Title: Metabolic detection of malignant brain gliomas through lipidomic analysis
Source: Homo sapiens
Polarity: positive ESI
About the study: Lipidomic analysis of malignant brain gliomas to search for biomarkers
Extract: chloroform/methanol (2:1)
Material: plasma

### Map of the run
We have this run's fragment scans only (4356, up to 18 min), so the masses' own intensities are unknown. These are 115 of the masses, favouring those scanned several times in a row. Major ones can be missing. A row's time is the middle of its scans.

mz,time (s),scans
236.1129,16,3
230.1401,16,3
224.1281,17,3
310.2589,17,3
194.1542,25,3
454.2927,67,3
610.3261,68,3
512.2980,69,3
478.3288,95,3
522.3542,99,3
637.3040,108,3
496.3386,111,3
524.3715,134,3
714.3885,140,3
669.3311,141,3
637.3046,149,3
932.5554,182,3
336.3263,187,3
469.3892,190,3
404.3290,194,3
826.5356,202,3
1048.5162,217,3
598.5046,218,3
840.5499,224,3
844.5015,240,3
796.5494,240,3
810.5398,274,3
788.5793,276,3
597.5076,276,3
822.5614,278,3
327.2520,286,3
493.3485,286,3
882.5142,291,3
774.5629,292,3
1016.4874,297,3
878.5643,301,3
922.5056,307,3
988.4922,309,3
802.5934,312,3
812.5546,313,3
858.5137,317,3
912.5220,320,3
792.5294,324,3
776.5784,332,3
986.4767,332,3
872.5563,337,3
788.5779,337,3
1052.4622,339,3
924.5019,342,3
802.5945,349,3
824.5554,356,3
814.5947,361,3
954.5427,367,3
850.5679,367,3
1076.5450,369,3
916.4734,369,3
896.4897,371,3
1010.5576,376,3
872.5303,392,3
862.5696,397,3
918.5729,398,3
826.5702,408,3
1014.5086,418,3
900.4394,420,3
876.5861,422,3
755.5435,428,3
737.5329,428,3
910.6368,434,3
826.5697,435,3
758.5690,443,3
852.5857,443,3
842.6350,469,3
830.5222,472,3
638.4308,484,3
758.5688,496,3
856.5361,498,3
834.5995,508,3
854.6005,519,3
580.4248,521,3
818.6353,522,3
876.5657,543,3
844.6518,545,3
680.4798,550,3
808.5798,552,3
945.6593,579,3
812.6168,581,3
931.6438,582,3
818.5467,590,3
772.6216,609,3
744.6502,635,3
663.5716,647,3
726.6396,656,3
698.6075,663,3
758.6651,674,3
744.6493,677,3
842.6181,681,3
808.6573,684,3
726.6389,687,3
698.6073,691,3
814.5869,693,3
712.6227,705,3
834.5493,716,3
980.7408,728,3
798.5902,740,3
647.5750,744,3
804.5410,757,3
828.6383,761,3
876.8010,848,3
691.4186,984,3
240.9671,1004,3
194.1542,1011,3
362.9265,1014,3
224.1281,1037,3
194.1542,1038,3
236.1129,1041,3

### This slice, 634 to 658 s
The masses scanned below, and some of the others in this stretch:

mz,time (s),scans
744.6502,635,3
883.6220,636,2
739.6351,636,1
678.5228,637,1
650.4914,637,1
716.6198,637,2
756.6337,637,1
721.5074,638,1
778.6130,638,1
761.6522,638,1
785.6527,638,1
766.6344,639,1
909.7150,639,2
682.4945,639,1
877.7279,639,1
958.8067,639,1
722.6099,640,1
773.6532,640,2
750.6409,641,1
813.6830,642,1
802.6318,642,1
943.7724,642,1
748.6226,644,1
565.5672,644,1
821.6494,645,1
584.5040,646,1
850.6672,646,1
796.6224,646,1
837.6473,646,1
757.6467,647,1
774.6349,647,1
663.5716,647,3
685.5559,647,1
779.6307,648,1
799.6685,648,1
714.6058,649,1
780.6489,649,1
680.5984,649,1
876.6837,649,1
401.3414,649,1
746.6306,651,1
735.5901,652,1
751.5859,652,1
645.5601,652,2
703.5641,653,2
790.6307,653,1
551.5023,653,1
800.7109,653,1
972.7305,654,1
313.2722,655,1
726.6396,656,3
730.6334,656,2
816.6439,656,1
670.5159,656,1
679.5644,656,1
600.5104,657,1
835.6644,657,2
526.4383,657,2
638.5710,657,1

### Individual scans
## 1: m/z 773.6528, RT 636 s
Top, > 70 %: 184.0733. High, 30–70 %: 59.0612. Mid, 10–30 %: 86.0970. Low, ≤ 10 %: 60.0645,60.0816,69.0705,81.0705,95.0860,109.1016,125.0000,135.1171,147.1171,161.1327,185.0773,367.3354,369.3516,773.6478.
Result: Lipid: SM 39:1;O2 (C44H89N2O6P, [M+H]+).
Peaks: 59.0612 = C2H7N2+; 86.0970 = C5H12N+; 125.0000 = C2H6O4P+; 773.6478 = C44H90N2O6P+ precursor

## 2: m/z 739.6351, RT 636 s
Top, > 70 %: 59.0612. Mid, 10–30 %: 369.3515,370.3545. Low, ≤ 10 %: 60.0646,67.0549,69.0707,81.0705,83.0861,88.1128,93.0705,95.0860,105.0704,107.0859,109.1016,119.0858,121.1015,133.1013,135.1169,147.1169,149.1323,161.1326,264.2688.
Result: Ion formula probably C47H83N2O4+. This ion alone may not settle the call.
Peaks: 59.0612 = C2H7N2+; 81.0705 = C6H9+; 95.0860 = C7H11+; 109.1016 = C8H13+; 135.1169 = C10H15+; 147.1169 = C11H15+; 161.1326 = C12H17+; 264.2688 = C18H34N+

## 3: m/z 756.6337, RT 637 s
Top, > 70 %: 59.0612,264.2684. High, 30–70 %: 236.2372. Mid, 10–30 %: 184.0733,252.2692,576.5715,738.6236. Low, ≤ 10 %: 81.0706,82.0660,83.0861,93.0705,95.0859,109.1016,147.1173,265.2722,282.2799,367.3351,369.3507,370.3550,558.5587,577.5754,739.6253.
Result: Lipid: HexCer 38:1;O2 (C44H85NO8, [M+H]+). Only the total of carbons and double bonds is known.
Peaks: 81.0706 = C6H9+; 82.0660 = C5H8N+; 83.0861 = C6H11+; 93.0705 = C7H9+; 95.0859 = C7H11+; 109.1016 = C8H13+; 147.1173 = C11H15+; 236.2372 = C16H30N+; 252.2692 = C17H34N+; 264.2684 = C18H34N+; 282.2799 = C18H36NO+; 367.3351 = C27H43+; 369.3507 = C27H45+; 558.5587 = C38H72NO+; 576.5715 = C38H74NO2+; 738.6236 = C44H84NO7+

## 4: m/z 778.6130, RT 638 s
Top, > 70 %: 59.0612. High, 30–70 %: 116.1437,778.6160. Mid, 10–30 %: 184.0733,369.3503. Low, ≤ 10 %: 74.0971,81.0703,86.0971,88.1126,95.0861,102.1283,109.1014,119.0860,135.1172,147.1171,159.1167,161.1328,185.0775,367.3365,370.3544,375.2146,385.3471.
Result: Comes out with scan 3, and the two masses fit one molecule, C44H85NO8, as [M+H]+ there and [M+Na]+ here. The ion is then C44H85NNaO8+.

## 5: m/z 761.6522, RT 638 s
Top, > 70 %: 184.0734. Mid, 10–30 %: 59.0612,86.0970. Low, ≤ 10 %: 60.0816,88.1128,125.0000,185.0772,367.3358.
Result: Fragments are those of a sphingomyelin. Mass fits SM 38:0;O2, C43H89N2O6P, as [M+H]+.
Peaks: 59.0612 = C2H7N2+; 86.0970 = C5H12N+; 125.0000 = C2H6O4P+

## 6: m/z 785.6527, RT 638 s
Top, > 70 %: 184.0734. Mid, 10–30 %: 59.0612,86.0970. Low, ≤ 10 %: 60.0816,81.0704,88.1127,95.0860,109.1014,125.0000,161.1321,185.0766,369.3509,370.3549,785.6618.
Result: Fragments are those of a sphingomyelin. Mass fits SM 40:2;O2, C45H89N2O6P, as [M+H]+.
Peaks: 59.0612 = C2H7N2+; 86.0970 = C5H12N+; 88.1127 = C5H14N+; 125.0000 = C2H6O4P+; 785.6618 = C45H90N2O6P+ precursor

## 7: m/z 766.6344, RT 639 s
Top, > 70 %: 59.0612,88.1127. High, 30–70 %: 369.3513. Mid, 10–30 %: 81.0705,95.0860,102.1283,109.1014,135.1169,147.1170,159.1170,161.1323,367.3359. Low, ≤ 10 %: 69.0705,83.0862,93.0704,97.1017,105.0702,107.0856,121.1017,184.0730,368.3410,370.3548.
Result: By mass alone: 147.1170 C11H15+, 121.1017 C9H13+, 109.1014 C8H13+, 107.0856 C8H11+, 105.0702 C8H9+, 102.1283 C6H16N+, 97.1017 C7H13+, 95.0860 C7H11+, 93.0704 C7H9+, 88.1127 C5H14N+, 83.0862 C6H11+, 81.0705 C6H9+, 69.0705 C5H9+, 59.0612 C2H7N2+.

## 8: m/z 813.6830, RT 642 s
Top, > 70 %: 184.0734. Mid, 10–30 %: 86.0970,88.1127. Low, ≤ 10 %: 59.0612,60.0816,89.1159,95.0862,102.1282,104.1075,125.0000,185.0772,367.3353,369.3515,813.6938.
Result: [M+H]+ of SM 42:2;O2, C47H93N2O6P (rule-based lipid annotation). Only the total of carbons and double bonds is known.
Peaks: 59.0612 = C2H7N2+; 86.0970 = C5H12N+; 88.1127 = C5H14N+; 125.0000 = C2H6O4P+; 813.6938 = C47H94N2O6P+ precursor

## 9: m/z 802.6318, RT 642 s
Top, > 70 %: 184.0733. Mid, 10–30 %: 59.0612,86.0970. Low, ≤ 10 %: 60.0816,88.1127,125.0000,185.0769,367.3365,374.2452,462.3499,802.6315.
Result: phosphatidylcholine; PC 37:1; C45H88NO8P; [M+H]+.
Peaks: 86.0970 = C5H12N+; 125.0000 = C2H6O4P+; 802.6315 = C45H89NO8P+ precursor

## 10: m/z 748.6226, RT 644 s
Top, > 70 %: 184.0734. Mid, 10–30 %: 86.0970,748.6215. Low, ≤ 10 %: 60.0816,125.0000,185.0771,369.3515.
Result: Lipid: PC O-34:0 (C42H86NO7P, [M+H]+).
Peaks: 86.0970 = C5H12N+; 125.0000 = C2H6O4P+; 748.6215 = C42H87NO7P+ precursor

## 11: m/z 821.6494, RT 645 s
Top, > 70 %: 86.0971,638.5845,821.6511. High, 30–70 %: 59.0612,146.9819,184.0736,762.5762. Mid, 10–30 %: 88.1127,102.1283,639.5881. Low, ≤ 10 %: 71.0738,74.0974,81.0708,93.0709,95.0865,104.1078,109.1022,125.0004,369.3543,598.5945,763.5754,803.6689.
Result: Ion C46H91N2NaO6P+, likely [M+Na]+ of C46H91N2O6P; structure open. Likely class: Sphingolipids.
Peaks: 59.0612 = C2H7N2+; 74.0974 = C4H12N+; 81.0708 = C6H9+; 86.0971 = C5H12N+; 88.1127 = C5H14N+; 93.0709 = C7H9+; 95.0865 = C7H11+; 102.1283 = C6H16N+; 104.1078 = C5H14NO+; 109.1022 = C8H13+; 369.3543 = C27H45+; 762.5762 = C43H82NNaO6P+; 763.5754 = C42H81N2NaO6P+; 821.6511 = C46H91N2NaO6P+ precursor

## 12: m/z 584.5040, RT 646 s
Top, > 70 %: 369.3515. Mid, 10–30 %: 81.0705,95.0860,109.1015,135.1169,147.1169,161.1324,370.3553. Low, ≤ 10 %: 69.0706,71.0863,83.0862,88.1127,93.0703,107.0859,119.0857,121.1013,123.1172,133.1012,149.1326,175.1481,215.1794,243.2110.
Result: Ion formula probably C38H66NO3+.
Ranked candidates for C38H62O3 [M+NH4]+: CC(C)=CCCC(C)=CCOC(=O)OC1CCC2(C)C(=CCC3C2CCC2(C)C(C(C)CCCC(C)C)CCC32)C1 (0.10); other (0.90)
Peaks: 69.0706 = C5H9+; 71.0863 = C5H11+; 81.0705 = C6H9+; 83.0862 = C6H11+; 93.0703 = C7H9+; 95.0860 = C7H11+; 107.0859 = C8H11+; 109.1015 = C8H13+; 119.0857 = C9H11+; 121.1013 = C9H13+; 123.1172 = C9H15+; 133.1012 = C10H13+; 135.1169 = C10H15+; 147.1169 = C11H15+; 149.1326 = C11H17+; 161.1324 = C12H17+; 175.1481 = C13H19+; 215.1794 = C16H23+; 243.2110 = C18H27+; 369.3515 = C27H45+

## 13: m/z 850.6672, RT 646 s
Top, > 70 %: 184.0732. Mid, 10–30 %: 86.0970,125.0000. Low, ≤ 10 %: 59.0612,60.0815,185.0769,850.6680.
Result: Lipid: PC O-42:5 (C50H92NO7P, [M+H]+). Sum composition; the individual chains are not resolved.
Peaks: 86.0970 = C5H12N+; 125.0000 = C2H6O4P+; 850.6680 = C50H93NO7P+ precursor

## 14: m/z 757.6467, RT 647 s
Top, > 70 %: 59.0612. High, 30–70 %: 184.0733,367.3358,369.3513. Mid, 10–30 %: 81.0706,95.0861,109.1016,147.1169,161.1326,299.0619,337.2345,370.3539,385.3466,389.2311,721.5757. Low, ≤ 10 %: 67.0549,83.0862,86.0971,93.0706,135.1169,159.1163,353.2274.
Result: By mass alone: 147.1169 C11H15+, 135.1169 C10H15+, 109.1016 C8H13+, 95.0861 C7H11+, 93.0706 C7H9+, 86.0971 C5H12N+, 83.0862 C6H11+, 81.0706 C6H9+, 67.0549 C5H7+, 59.0612 C2H7N2+.

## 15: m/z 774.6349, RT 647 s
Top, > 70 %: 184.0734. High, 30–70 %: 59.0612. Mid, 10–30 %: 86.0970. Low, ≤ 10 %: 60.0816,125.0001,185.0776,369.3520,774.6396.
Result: [M+H]+ of PC O-36:1, C44H88NO7P (rule-based lipid annotation).
Peaks: 86.0970 = C5H12N+; 125.0001 = C2H6O4P+; 774.6396 = C44H89NO7P+ precursor

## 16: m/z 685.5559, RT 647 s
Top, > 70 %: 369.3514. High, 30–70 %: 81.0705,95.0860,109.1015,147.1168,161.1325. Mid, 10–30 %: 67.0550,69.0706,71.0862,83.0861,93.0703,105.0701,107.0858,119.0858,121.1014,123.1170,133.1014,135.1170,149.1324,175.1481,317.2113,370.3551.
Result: A weak lead: CE 18:3;O, C45H74O3, [M+Na]+. This ion alone may not settle the call.
Peaks: 67.0550 = C5H7+; 69.0706 = C5H9+; 71.0862 = C5H11+; 81.0705 = C6H9+; 83.0861 = C6H11+; 93.0703 = C7H9+; 95.0860 = C7H11+; 105.0701 = C8H9+; 107.0858 = C8H11+; 109.1015 = C8H13+; 119.0858 = C9H11+; 121.1014 = C9H13+; 123.1170 = C9H15+; 133.1014 = C10H13+; 135.1170 = C10H15+; 147.1168 = C11H15+; 149.1324 = C11H17+; 161.1325 = C12H17+; 175.1481 = C13H19+

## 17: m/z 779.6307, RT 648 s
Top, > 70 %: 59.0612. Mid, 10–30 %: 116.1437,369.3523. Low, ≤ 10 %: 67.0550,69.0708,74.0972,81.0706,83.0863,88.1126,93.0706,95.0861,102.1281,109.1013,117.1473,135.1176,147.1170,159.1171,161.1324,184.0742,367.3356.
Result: Ion formula probably C49H83N2O5+. This ion alone may not settle the call.
Peaks: 59.0612 = C2H7N2+; 74.0972 = C4H12N+; 81.0706 = C6H9+; 88.1126 = C5H14N+; 95.0861 = C7H11+; 102.1281 = C6H16N+; 109.1013 = C8H13+; 116.1437 = C7H18N+; 369.3523 = C27H45+

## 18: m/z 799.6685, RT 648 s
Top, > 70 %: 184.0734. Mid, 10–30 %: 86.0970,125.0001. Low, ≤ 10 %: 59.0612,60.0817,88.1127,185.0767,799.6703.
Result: Comes out with scan 11, and together they fit one molecule, C46H91N2O6P, as [M+Na]+ there and [M+H]+ here. Level 3: SM 41:2;O2 | C46H91N2O6P | [M+H]+.
Peaks: 86.0970 = C5H12N+; 88.1127 = C5H14N+; 125.0001 = C2H6O4P+; 799.6703 = C46H92N2O6P+ precursor

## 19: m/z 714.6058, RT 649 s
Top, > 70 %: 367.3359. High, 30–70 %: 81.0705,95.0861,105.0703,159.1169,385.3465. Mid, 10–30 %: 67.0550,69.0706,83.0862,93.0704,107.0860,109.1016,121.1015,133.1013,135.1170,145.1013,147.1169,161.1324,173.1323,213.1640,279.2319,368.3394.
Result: Ion C45H80NO5+, likely [M+NH4]+ of C45H76O5; structure open. Likely class: Steroids and steroid derivatives.
Peaks: 67.0550 = C5H7+; 69.0706 = C5H9+; 81.0705 = C6H9+; 83.0862 = C6H11+; 93.0704 = C7H9+; 95.0861 = C7H11+; 105.0703 = C8H9+; 107.0860 = C8H11+; 109.1016 = C8H13+; 121.1015 = C9H13+; 133.1013 = C10H13+; 135.1170 = C10H15+; 145.1013 = C11H13+; 147.1169 = C11H15+; 159.1169 = C12H15+; 161.1324 = C12H17+; 173.1323 = C13H17+; 213.1640 = C16H21+; 279.2319 = C18H31O2+; 367.3359 = C27H43+; 385.3465 = C27H45O+

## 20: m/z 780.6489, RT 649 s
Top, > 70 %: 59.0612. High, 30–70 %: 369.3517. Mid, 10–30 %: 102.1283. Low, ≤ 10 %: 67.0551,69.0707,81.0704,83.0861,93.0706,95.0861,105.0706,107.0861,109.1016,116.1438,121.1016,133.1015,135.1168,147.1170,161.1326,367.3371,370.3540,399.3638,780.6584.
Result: By mass alone: 147.1170 C11H15+, 109.1016 C8H13+, 102.1283 C6H16N+, 95.0861 C7H11+, 81.0704 C6H9+, 59.0612 C2H7N2+.

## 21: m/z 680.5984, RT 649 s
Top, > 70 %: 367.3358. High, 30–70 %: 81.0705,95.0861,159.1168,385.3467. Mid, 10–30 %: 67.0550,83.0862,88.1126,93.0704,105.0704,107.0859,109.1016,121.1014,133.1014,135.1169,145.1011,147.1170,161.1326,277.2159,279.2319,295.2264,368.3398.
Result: Appears at about the same time as scan 16, and together they fit one molecule, C45H74O3, as [M+Na]+ there and [M+NH4]+ here. That would make the ion C45H78NO3+.
Peaks: 67.0550 = C5H7+; 81.0705 = C6H9+; 83.0862 = C6H11+; 93.0704 = C7H9+; 95.0861 = C7H11+; 105.0704 = C8H9+; 107.0859 = C8H11+; 109.1016 = C8H13+; 121.1014 = C9H13+; 133.1014 = C10H13+; 135.1169 = C10H15+; 145.1011 = C11H13+; 147.1170 = C11H15+; 159.1168 = C12H15+; 161.1326 = C12H17+; 277.2159 = C18H29O2+; 279.2319 = C18H31O2+; 295.2264 = C18H31O3+; 367.3358 = C27H43+; 385.3467 = C27H45O+

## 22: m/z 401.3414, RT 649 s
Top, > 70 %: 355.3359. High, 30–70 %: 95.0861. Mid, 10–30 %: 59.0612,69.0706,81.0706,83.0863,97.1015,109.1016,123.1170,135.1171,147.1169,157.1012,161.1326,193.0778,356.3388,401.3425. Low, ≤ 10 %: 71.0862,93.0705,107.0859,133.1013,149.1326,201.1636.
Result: Ion C27H45O2+, likely [M+H]+ of C27H44O2; structure open. Likely class: Steroids and steroid derivatives.
Peaks: 69.0706 = C5H9+; 71.0862 = C5H11+; 81.0706 = C6H9+; 83.0863 = C6H11+; 93.0705 = C7H9+; 95.0861 = C7H11+; 97.1015 = C7H13+; 107.0859 = C8H11+; 109.1016 = C8H13+; 123.1170 = C9H15+; 133.1013 = C10H13+; 135.1171 = C10H15+; 147.1169 = C11H15+; 149.1326 = C11H17+; 157.1012 = C12H13+; 161.1326 = C12H17+; 201.1636 = C15H21+; 355.3359 = C26H43+; 401.3425 = C27H45O2+ precursor

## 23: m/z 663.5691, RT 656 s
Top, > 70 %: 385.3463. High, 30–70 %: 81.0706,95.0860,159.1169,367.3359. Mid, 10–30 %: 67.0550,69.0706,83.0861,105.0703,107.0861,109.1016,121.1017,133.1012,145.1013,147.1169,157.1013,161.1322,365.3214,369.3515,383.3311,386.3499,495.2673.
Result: Appears at about the same time as scan 16, and together they fit one molecule, C45H74O3, as [M+Na]+ there and [M+H]+ here. So this ion is probably C45H75O3+.
Peaks: 67.0550 = C5H7+; 69.0706 = C5H9+; 81.0706 = C6H9+; 83.0861 = C6H11+; 95.0860 = C7H11+; 105.0703 = C8H9+; 107.0861 = C8H11+; 109.1016 = C8H13+; 121.1017 = C9H13+; 133.1012 = C10H13+; 145.1013 = C11H13+; 147.1169 = C11H15+; 157.1013 = C12H13+; 159.1169 = C12H15+; 161.1322 = C12H17+; 365.3214 = C27H41+; 367.3359 = C27H43+; 369.3515 = C27H45+; 383.3311 = C27H43O+; 385.3463 = C27H45O+

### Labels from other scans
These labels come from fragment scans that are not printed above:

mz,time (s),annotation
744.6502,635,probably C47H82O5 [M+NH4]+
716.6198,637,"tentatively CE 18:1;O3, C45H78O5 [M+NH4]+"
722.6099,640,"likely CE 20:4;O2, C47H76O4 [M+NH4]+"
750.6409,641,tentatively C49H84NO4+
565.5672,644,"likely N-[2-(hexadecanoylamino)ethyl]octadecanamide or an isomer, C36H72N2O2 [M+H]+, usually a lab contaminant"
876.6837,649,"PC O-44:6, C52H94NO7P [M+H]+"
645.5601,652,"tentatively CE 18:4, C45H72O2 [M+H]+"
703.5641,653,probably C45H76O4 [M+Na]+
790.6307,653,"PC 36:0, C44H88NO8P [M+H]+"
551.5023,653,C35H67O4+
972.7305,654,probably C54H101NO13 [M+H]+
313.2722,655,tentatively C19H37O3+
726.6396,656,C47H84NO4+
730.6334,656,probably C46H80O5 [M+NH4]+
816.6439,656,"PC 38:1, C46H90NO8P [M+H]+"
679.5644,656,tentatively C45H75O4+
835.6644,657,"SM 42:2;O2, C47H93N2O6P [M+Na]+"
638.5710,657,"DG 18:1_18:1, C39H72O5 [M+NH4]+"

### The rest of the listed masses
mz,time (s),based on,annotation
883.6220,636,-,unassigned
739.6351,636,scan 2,tentatively C47H83N2O4+
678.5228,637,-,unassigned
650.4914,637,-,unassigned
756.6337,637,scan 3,"HexCer 38:1;O2, C44H85NO8 [M+H]+"
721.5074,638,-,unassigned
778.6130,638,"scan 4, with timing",probably [M+Na]+ of the molecule that gives 756.6337 (HexCer 38:1;O2)
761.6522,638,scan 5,"SM 38:0;O2, C43H89N2O6P [M+H]+"
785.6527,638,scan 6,"SM 40:2;O2, C45H89N2O6P [M+H]+"
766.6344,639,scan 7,unassigned
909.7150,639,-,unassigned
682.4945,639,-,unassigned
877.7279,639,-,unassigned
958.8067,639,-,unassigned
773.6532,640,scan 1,"SM 39:1;O2, C44H89N2O6P [M+H]+"
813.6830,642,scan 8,"SM 42:2;O2, C47H93N2O6P [M+H]+"
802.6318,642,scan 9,"PC 37:1, C45H88NO8P [M+H]+"
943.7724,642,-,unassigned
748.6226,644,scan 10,"PC O-34:0, C42H86NO7P [M+H]+"
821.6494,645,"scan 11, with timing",probably [M+Na]+ of the molecule that gives 799.6685 (SM 41:2;O2)
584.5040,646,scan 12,tentatively C38H66NO3+
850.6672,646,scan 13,"PC O-42:5, C50H92NO7P [M+H]+"
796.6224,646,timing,probably [M+Na]+ of the molecule that gives 774.6349 (PC O-36:1)
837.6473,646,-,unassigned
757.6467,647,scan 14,unassigned
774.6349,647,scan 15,"PC O-36:1, C44H88NO7P [M+H]+"
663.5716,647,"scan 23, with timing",probably [M+H]+ of the molecule that gives 685.5559 (tentatively CE 18:3;O)
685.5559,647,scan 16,"tentatively CE 18:3;O, C45H74O3 [M+Na]+"
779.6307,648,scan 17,tentatively C49H83N2O5+
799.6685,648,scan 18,"SM 41:2;O2, C46H91N2O6P [M+H]+"
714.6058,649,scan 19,probably C45H76O5 [M+NH4]+
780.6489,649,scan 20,unassigned
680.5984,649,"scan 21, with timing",probably [M+NH4]+ of the molecule that gives 685.5559 (tentatively CE 18:3;O)
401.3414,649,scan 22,probably C27H44O2 [M+H]+
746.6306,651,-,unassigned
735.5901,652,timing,probably [M+Na]+ of the molecule that gives 730.6334 (C46H80O5)
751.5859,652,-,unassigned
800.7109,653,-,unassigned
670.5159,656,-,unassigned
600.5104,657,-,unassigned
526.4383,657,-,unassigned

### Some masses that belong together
- At 637 s, 2 masses probably come from one molecule, HexCer 38:1;O2 (C44H85NO8): 756.6337 [M+H]+ and 778.6130 [M+Na]+.
- At 647 s, 2 masses probably come from one molecule, PC O-36:1 (C44H88NO7P): 774.6349 [M+H]+ and 796.6224 [M+Na]+.
- At 647 s, 3 masses probably come from one molecule, tentatively CE 18:3;O (C45H74O3): 685.5559 [M+Na]+, 663.5716 [M+H]+ and 680.5984 [M+NH4]+.
- At 648 s, 2 masses probably come from one molecule, SM 41:2;O2 (C46H91N2O6P): 799.6685 [M+H]+ and 821.6494 [M+Na]+.
- At 656 s, 2 masses probably come from one molecule, C46H80O5: 730.6334 [M+NH4]+ and 735.5901 [M+Na]+.